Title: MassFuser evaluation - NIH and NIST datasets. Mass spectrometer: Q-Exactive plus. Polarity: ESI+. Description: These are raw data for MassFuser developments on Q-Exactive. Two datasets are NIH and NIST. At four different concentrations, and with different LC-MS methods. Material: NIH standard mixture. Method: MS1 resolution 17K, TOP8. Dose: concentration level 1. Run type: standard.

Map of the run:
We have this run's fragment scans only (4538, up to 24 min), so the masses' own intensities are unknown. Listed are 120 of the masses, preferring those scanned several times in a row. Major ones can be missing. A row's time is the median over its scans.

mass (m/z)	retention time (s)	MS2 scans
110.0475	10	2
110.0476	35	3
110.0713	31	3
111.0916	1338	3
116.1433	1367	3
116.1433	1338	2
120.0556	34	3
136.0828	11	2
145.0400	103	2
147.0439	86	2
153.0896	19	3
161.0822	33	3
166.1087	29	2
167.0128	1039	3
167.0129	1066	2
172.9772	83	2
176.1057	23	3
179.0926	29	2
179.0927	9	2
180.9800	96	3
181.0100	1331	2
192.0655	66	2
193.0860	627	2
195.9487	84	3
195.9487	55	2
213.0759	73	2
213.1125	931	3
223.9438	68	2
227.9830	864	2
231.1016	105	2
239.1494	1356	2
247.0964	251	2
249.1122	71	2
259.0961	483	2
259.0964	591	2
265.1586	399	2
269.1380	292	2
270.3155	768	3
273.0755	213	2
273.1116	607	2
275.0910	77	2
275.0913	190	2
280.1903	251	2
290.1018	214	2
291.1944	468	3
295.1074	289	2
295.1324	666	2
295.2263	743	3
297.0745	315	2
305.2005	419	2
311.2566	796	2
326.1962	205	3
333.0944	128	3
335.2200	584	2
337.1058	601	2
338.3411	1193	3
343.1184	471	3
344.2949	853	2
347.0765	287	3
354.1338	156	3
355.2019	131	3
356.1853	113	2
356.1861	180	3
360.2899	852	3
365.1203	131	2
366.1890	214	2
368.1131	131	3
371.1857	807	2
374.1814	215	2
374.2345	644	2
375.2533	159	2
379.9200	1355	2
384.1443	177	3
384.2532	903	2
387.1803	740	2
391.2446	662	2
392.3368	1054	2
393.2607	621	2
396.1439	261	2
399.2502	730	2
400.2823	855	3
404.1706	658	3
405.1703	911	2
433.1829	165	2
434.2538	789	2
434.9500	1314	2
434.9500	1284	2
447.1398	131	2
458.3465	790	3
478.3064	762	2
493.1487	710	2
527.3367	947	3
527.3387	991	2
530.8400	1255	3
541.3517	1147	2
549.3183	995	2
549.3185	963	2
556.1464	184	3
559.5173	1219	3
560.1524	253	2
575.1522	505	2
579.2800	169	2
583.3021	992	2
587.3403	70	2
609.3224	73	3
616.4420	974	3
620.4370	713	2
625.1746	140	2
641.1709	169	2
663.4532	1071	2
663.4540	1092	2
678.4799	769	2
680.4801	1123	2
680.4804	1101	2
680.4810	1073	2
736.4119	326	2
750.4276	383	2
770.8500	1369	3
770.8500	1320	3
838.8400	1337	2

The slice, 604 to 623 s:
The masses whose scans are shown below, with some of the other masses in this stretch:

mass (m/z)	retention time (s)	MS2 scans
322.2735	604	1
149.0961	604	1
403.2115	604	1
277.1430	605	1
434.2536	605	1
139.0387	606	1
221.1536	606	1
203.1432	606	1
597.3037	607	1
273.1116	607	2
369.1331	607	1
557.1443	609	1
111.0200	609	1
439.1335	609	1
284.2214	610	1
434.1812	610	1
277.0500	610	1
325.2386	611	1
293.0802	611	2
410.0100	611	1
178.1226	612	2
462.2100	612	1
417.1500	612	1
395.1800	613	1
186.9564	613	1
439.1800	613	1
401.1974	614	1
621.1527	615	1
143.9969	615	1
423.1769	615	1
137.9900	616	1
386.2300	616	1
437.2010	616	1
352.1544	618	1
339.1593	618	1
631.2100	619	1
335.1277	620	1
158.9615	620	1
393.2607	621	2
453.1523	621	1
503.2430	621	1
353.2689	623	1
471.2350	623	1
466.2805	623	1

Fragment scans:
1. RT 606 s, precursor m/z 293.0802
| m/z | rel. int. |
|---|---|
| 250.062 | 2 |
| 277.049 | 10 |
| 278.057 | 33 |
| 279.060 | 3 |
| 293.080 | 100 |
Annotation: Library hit: karanjin; C18H12O4; [M+H]+; c1cccc(-c2oc3c(ccc4occc43)c(=O)c2OC)c1.
Peak assignments: 277.049: C17H9O4+; 278.057: C17H10O4+•; 293.080: C18H13O4+ (precursor)

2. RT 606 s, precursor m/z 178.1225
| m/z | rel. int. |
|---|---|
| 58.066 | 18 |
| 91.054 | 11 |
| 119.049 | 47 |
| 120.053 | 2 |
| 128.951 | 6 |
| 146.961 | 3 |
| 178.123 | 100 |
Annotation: Ion formula C11H16NO+; adduct and structure open. Confidence 1.00. Class: Benzene and substituted derivatives.
Peak assignments: 58.066: C3H8N+; 91.054: C7H7+; 119.049: C8H7O+; 178.123: C11H16NO+ (precursor)
Ranked candidates for C11H16NO [M]+: (3-formylphenyl)methyl-trimethylazanium, C[N+](C)(C)Cc1cccc(C=O)c1: 34%; (2-formylphenyl)methyl-trimethylazanium, C[N+](C)(C)Cc1ccccc1C=O: 27%; trimethyl(phenacyl)azanium, C[N+](C)(C)CC(=O)c1ccccc1: 16%; (4-formylphenyl)methyl-trimethylazanium, C[N+](C)(C)Cc1ccc(C=O)cc1: 4%; other: 19%

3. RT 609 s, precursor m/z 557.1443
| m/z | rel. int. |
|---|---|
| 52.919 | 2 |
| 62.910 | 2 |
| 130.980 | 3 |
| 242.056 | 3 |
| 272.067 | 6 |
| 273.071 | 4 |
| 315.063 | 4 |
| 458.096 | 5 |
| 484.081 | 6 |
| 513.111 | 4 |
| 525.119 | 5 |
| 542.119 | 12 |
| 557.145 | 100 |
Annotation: Likely formula C31H24O10 ([M+H]+, ion C31H25O10+). A better scan would help confirm this. Confidence 0.91.
Peak assignments: 272.067: C15H12O5+•; 484.081: C27H16O9+•; 525.119: C30H21O9+; 542.119: C30H22O10+•; 557.145: C31H25O10+ (precursor)
Ranked candidates for C31H24O10 [M+H]+: COc1cc(OC)c2c(c1)c(-c1c(OC)c3c(cc(O)c4c(O)cc(C)oc43)cc1=O)c(O)c1c(=O)cc(C)oc12: 18%; Aurasperone D, COc1cc(O)c2c(O)c3c(=O)cc(C)oc3c(-c3c(OC)cc4cc5oc(C)cc(=O)c5c(O)c4c3OC)c2c1: 18%; COc1cc(OC)c2c(O)c3c(=O)cc(C)oc3cc2c1-c1c(OC)c2c(cc(O)c3c(O)cc(C)oc32)cc1=O: 3%; 8'-O-demythylisonigerone, COc1cc(OC)c2c(O)c3c(=O)cc(C)oc3c(-c3c(O)c4c(O)cc(C)oc4c4c(OC)cc(=O)cc34)c2c1: 3%; other: 58%

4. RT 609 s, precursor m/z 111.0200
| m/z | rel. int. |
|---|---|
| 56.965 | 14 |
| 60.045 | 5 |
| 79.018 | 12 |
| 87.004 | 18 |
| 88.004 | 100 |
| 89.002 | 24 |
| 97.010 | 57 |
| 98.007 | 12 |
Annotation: Formula: undetermined. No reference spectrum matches.

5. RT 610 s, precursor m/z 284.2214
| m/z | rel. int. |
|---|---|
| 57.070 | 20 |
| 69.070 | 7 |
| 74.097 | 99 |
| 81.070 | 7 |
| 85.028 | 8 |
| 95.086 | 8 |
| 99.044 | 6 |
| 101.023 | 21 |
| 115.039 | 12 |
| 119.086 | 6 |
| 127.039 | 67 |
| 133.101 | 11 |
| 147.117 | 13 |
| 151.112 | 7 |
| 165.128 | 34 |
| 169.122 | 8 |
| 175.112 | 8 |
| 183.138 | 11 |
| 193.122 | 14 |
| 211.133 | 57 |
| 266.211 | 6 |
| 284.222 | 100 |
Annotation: Ion formula C16H30NO3+; adduct and structure open. Confidence 0.99.
Peak assignments: 57.070: C4H9+; 69.070: C5H9+; 74.097: C4H12N+; 81.070: C6H9+; 85.028: C4H5O2+; 95.086: C7H11+; 99.044: C5H7O2+; 101.023: C4H5O3+; 115.039: C5H7O3+; 119.086: C9H11+; 127.039: C6H7O3+; 133.101: C10H13+; 147.117: C11H15+; 151.112: C10H15O+; 165.128: C11H17O+; 169.122: C10H17O2+; 183.138: C11H19O2+; 211.133: C12H19O3+; 266.211: C16H28NO2+; 284.222: C16H30NO3+ (precursor)

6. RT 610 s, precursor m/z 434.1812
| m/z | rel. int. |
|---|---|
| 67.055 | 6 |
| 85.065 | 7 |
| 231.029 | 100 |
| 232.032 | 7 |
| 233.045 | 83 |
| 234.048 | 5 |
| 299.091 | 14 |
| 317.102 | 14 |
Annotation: Likely formula C22H24O8 ([M+NH4]+, ion C22H28NO8+). Confidence 0.99. Class: Coumarins and derivatives.
Peak assignments: 67.055: C5H7+; 85.065: C5H9O+; 231.029: C12H7O5+; 233.045: C12H9O5+; 299.091: C17H15O5+; 317.102: C17H17O6+

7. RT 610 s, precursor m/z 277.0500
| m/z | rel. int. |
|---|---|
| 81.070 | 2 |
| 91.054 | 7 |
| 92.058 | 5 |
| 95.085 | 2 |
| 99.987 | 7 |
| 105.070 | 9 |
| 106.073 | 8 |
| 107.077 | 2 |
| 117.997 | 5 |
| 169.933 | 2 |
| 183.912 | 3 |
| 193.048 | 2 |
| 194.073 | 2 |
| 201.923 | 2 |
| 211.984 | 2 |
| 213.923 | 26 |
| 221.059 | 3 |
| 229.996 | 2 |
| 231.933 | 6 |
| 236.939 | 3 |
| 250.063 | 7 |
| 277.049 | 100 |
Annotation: Likely inorganic or metal-containing ion. A better scan would help confirm this. Confidence 0.78.

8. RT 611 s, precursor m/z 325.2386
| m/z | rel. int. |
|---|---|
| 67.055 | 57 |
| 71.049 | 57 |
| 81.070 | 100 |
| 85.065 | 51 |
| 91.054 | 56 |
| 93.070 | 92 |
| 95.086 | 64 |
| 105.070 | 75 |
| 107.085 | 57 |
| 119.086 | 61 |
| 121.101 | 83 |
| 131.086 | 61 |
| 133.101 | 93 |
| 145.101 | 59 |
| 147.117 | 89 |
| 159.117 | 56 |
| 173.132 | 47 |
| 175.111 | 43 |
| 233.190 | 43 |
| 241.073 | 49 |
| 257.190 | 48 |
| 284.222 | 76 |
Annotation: Likely formula C19H32O4 ([M+H]+, ion C19H33O4+). Confidence 0.85.
Peak assignments: 67.055: C5H7+; 71.049: C4H7O+; 81.070: C6H9+; 85.065: C5H9O+; 91.054: C7H7+; 93.070: C7H9+; 95.086: C7H11+; 105.070: C8H9+; 107.085: C8H11+; 119.086: C9H11+; 121.101: C9H13+; 131.086: C10H11+; 133.101: C10H13+; 145.101: C11H13+; 147.117: C11H15+; 159.117: C12H15+; 173.132: C13H17+; 175.111: C12H15O+; 233.190: C16H25O+; 257.190: C18H25O+

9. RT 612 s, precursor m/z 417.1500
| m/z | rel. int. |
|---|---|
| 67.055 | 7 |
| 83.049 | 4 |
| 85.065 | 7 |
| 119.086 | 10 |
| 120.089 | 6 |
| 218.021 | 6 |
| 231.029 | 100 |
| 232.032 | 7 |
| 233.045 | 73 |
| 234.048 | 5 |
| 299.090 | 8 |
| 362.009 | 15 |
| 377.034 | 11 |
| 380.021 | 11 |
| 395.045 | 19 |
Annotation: Low-mass fragments fit 119.086 C9H11+, 85.065 C5H9O+, 67.055 C5H7+. Formula: undetermined. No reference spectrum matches.

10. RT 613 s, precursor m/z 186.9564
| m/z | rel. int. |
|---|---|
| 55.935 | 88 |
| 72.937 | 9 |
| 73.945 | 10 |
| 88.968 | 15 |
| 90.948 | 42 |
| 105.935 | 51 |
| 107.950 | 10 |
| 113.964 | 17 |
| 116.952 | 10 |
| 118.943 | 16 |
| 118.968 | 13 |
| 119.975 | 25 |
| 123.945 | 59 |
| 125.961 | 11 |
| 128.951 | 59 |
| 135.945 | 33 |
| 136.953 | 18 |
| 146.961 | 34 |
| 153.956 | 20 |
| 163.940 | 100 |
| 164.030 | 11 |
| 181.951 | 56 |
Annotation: Likely inorganic or metal-containing ion. Confidence 0.80.

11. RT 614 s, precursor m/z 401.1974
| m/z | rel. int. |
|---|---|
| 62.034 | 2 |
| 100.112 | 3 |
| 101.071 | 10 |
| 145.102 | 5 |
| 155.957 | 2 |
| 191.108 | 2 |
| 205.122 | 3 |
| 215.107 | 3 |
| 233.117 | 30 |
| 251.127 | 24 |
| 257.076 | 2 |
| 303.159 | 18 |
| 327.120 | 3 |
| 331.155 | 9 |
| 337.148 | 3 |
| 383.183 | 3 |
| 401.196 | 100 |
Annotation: Low-mass fragments fit 145.102 C11H13+, 101.071 C4H9N2O+, 100.112 C6H14N+. Formula: undetermined. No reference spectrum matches.

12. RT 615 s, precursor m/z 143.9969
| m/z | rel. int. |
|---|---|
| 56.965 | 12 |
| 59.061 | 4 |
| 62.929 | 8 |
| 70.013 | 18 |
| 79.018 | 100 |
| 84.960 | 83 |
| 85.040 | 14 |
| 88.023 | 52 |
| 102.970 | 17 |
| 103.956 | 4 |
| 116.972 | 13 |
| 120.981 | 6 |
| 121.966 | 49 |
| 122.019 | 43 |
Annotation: Low-mass fragments fit 79.018 C5H3O+. Formula: undetermined. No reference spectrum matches.

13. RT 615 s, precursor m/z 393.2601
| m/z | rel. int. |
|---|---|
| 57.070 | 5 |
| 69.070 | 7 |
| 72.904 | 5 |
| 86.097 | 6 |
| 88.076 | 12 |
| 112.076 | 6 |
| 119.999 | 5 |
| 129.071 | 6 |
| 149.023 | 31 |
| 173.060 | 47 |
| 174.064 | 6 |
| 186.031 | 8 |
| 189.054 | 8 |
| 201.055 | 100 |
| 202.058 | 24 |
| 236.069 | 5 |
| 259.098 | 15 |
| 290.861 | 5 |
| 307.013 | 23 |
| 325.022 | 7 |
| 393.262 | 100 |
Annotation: Low-mass fragments fit 129.071 C10H9+, 88.076 C4H10NO+, 86.097 C5H12N+, 69.070 C5H9+. Formula: undetermined. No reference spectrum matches.

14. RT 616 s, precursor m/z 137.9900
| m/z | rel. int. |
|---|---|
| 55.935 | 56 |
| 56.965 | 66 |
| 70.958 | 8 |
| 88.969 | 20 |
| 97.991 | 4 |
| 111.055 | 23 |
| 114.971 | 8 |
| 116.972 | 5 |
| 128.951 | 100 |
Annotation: Likely inorganic or metal-containing ion. Confidence 0.80.

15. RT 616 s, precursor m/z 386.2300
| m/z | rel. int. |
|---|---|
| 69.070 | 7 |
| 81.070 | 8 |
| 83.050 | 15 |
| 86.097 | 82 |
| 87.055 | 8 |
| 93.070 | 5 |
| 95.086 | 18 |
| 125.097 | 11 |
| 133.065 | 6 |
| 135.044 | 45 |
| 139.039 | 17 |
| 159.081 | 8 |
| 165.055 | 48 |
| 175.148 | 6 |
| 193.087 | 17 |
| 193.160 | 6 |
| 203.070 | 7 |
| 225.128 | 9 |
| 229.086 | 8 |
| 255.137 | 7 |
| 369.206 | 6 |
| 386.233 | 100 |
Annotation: Ion formula probably C23H32NO4+. Confidence 0.59.
Peak assignments: 69.070: C5H9+; 81.070: C6H9+; 83.050: C5H7O+; 86.097: C5H12N+; 93.070: C7H9+; 95.086: C7H11+; 133.065: C9H9O+; 135.044: C8H7O2+; 139.039: C7H7O3+; 159.081: C11H11O+; 165.055: C9H9O3+; 175.148: C13H19+; 193.087: C11H13O3+; 203.070: C12H11O3+; 225.128: C16H17O+; 229.086: C14H13O3+; 255.137: C17H19O2+; 369.206: C23H29O4+; 386.233: C23H32NO4+ (precursor)

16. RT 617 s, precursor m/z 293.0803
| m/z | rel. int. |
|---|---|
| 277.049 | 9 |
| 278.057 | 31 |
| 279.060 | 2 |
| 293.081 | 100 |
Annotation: Tentatively karanjin, COc1c(-c2ccccc2)oc2c(ccc3occc32)c1=O (C18H12O4, [M+H]+). Confidence 0.53. Class: Flavonoids.
Peak assignments: 277.049: C17H9O4+; 278.057: C17H10O4+•; 293.081: C18H13O4+ (precursor)
Ranked candidates for C18H12O4 [M+H]+: karanjin, COc1c(-c2ccccc2)oc2c(ccc3occc32)c1=O: 53%; 7-methoxy-8-phenylfuro[3,2-h]chromen-6-one, COc1c(-c2ccccc2)oc2c(ccc3ccoc32)c1=O: 13%; Ponganone XI, COc1c(-c2ccccc2)oc2cc3occc3cc2c1=O: 9%; CCc1c(C2=C=CC=C2)oc2c(cc(O)c3occc32)c1=O (in silico): 4%; other: 21%

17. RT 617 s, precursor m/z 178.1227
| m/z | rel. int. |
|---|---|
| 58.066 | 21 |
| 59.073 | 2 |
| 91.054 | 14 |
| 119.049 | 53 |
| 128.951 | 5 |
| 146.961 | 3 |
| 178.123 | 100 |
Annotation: Ion formula C11H16NO+; adduct and structure open. Confidence 1.00. Class: Benzene and substituted derivatives.
Peak assignments: 58.066: C3H8N+; 91.054: C7H7+; 119.049: C8H7O+; 178.123: C11H16NO+ (precursor)
Ranked candidates for C11H16NO [M]+: (3-formylphenyl)methyl-trimethylazanium, C[N+](C)(C)Cc1cccc(C=O)c1: 34%; (2-formylphenyl)methyl-trimethylazanium, C[N+](C)(C)Cc1ccccc1C=O: 27%; trimethyl(phenacyl)azanium, C[N+](C)(C)CC(=O)c1ccccc1: 16%; (4-formylphenyl)methyl-trimethylazanium, C[N+](C)(C)Cc1ccc(C=O)cc1: 4%; other: 19%

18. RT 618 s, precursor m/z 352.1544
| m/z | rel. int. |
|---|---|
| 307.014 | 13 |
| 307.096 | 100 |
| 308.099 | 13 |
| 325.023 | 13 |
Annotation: Ion formula probably C21H22NO4+. Confidence 0.72.
Peak assignments: 307.096: C19H15O4+

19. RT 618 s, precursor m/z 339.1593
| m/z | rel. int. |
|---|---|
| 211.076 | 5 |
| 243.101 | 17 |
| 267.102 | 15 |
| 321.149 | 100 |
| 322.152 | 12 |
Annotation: Ion formula C21H23O4+; adduct and structure open. Confidence 1.00.
Peak assignments: 211.076: C14H11O2+; 243.101: C15H15O3+; 267.102: C17H15O3+; 321.149: C21H21O3+

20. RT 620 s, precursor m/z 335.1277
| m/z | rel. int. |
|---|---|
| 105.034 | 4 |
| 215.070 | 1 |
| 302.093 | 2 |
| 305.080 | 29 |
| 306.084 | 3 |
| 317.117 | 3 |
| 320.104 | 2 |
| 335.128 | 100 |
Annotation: [M+H]+, C21H18O4, c1c2c(c3oc(-c4ccccc4)cc(=O)c3c1OC)C=CC(C)(C)O2, Isopongaflavone [level 2] The spectrum does not separate it from pongaflavone (COc1c(-c2ccccc2)oc2c3c(ccc2c1=O)OC(C)(C)C=C3). Compound class: Flavonoids.
Peak assignments: 105.034: C7H5O+; 215.070: C13H11O3+; 305.080: C19H13O4+; 317.117: C21H17O3+; 335.128: C21H19O4+ (precursor)

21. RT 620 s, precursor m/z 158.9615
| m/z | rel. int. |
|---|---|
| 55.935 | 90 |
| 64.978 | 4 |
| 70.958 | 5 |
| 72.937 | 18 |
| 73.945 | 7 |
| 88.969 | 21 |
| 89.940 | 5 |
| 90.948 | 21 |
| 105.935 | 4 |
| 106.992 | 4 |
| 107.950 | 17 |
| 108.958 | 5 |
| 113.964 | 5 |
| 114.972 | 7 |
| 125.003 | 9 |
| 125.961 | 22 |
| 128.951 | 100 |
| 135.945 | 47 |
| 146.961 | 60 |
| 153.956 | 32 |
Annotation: Likely salt cluster ion. Confidence 0.80.

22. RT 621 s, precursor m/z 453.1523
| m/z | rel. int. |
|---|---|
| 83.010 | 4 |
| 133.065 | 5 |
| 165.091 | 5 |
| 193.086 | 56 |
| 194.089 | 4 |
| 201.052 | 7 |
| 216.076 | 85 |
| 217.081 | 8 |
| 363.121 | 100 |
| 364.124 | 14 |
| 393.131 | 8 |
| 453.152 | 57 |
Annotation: Likely formula C23H26O8 ([M+Na]+, ion C23H26NaO8+). Confidence 0.96. Class: Benzene and substituted derivatives.
Peak assignments: 83.010: C2H4NaO2+; 133.065: C9H9O+; 165.091: C10H13O2+; 193.086: C11H13O3+; 201.052: C10H10NaO3+; 216.076: C11H13NaO3+•; 363.121: C20H20NaO5+; 393.131: C21H22NaO6+; 453.152: C23H26NaO8+ (precursor)
Ranked candidates for C23H26O8 [M+Na]+: C=CCc1cc(OC)c(OC(CO)C(OC(C)=O)c2ccc3c(c2)OCO3)c(OC)c1 (in silico): 9%; C=CCc1cc(OC)c(OC(C)C(OC(C)=O)c2cc(O)c3c(c2)OCO3)c(OC)c1 (in silico): 4%; C=CCc1cc(OC)c(OC(C)C(OC(C)=O)c2cc3c(cc2O)OCO3)c(OC)c1 (in silico): 3%; other: 84%

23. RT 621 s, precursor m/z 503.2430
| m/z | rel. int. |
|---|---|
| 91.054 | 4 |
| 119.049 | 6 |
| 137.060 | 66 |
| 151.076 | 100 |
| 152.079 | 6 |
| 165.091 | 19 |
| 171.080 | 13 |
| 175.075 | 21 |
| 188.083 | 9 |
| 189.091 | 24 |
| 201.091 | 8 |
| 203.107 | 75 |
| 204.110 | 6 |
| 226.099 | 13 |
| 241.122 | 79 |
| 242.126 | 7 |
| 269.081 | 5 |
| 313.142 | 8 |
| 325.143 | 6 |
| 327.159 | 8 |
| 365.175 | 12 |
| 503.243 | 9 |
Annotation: Ion formula probably C31H35O6+. Confidence 0.59.
Peak assignments: 91.054: C7H7+; 119.049: C8H7O+; 137.060: C8H9O2+; 151.076: C9H11O2+; 165.091: C10H13O2+; 171.080: C12H11O+; 175.075: C11H11O2+; 189.091: C12H13O2+; 201.091: C13H13O2+; 203.107: C13H15O2+; 226.099: C15H14O2+•; 241.122: C16H17O2+; 269.081: C16H13O4+; 313.142: C19H21O4+; 325.143: C20H21O4+; 327.159: C20H23O4+; 365.175: C23H25O4+; 503.243: C31H35O6+ (precursor)

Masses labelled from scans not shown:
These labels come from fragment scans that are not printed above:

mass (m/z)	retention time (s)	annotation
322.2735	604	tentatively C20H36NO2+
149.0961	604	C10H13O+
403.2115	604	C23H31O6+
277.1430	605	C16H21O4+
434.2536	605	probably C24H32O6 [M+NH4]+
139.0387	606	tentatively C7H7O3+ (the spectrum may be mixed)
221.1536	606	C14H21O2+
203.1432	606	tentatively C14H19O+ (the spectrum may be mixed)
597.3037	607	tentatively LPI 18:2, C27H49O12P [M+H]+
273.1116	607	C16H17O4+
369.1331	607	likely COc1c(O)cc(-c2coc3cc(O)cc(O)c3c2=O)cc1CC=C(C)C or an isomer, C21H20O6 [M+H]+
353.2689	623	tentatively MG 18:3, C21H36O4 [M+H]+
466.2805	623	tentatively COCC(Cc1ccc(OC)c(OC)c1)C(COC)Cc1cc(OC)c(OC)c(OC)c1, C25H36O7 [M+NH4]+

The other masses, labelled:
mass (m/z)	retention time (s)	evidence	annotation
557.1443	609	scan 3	probably C31H24O10 [M+H]+
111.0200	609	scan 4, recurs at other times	not assigned (perhaps background, or a peak's tail)
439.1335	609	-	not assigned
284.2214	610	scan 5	C16H30NO3+
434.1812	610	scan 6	probably C22H24O8 [M+NH4]+
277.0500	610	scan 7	probably an inorganic or metal-containing ion
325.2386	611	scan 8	probably C19H32O4 [M+H]+
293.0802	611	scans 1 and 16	putatively karanjin, C18H12O4 [M+H]+
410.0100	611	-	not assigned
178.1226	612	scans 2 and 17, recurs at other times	C11H16NO+ (perhaps background, or a peak's tail)
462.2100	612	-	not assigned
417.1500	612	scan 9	not assigned
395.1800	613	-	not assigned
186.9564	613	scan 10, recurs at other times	probably an inorganic or metal-containing ion (perhaps background, or a peak's tail)
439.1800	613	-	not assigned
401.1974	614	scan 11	not assigned
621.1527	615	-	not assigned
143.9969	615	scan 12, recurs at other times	not assigned (perhaps background, or a peak's tail)
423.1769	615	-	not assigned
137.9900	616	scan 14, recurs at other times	probably an inorganic or metal-containing ion (perhaps background, or a peak's tail)
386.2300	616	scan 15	tentatively C23H32NO4+
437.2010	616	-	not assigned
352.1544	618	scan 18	tentatively C21H22NO4+
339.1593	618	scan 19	C21H23O4+
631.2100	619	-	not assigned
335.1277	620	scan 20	putatively Isopongaflavone or an isomer, C21H18O4 [M+H]+
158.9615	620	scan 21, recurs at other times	probably a salt cluster ion (perhaps background, or a peak's tail)
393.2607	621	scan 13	not assigned
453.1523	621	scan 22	probably C23H26O8 [M+Na]+
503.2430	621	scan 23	tentatively C31H35O6+
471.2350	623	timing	probably [M+Na]+ of the molecule that gives 466.2805 (C25H36O7)

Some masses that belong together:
- At 623 s, 2 masses probably come from one molecule, tentatively COCC(Cc1ccc(OC)c(OC)c1)C(COC)Cc1cc(OC)c(OC)c(OC)c1 (C25H36O7): 466.2805 [M+NH4]+ and 471.2350 [M+Na]+.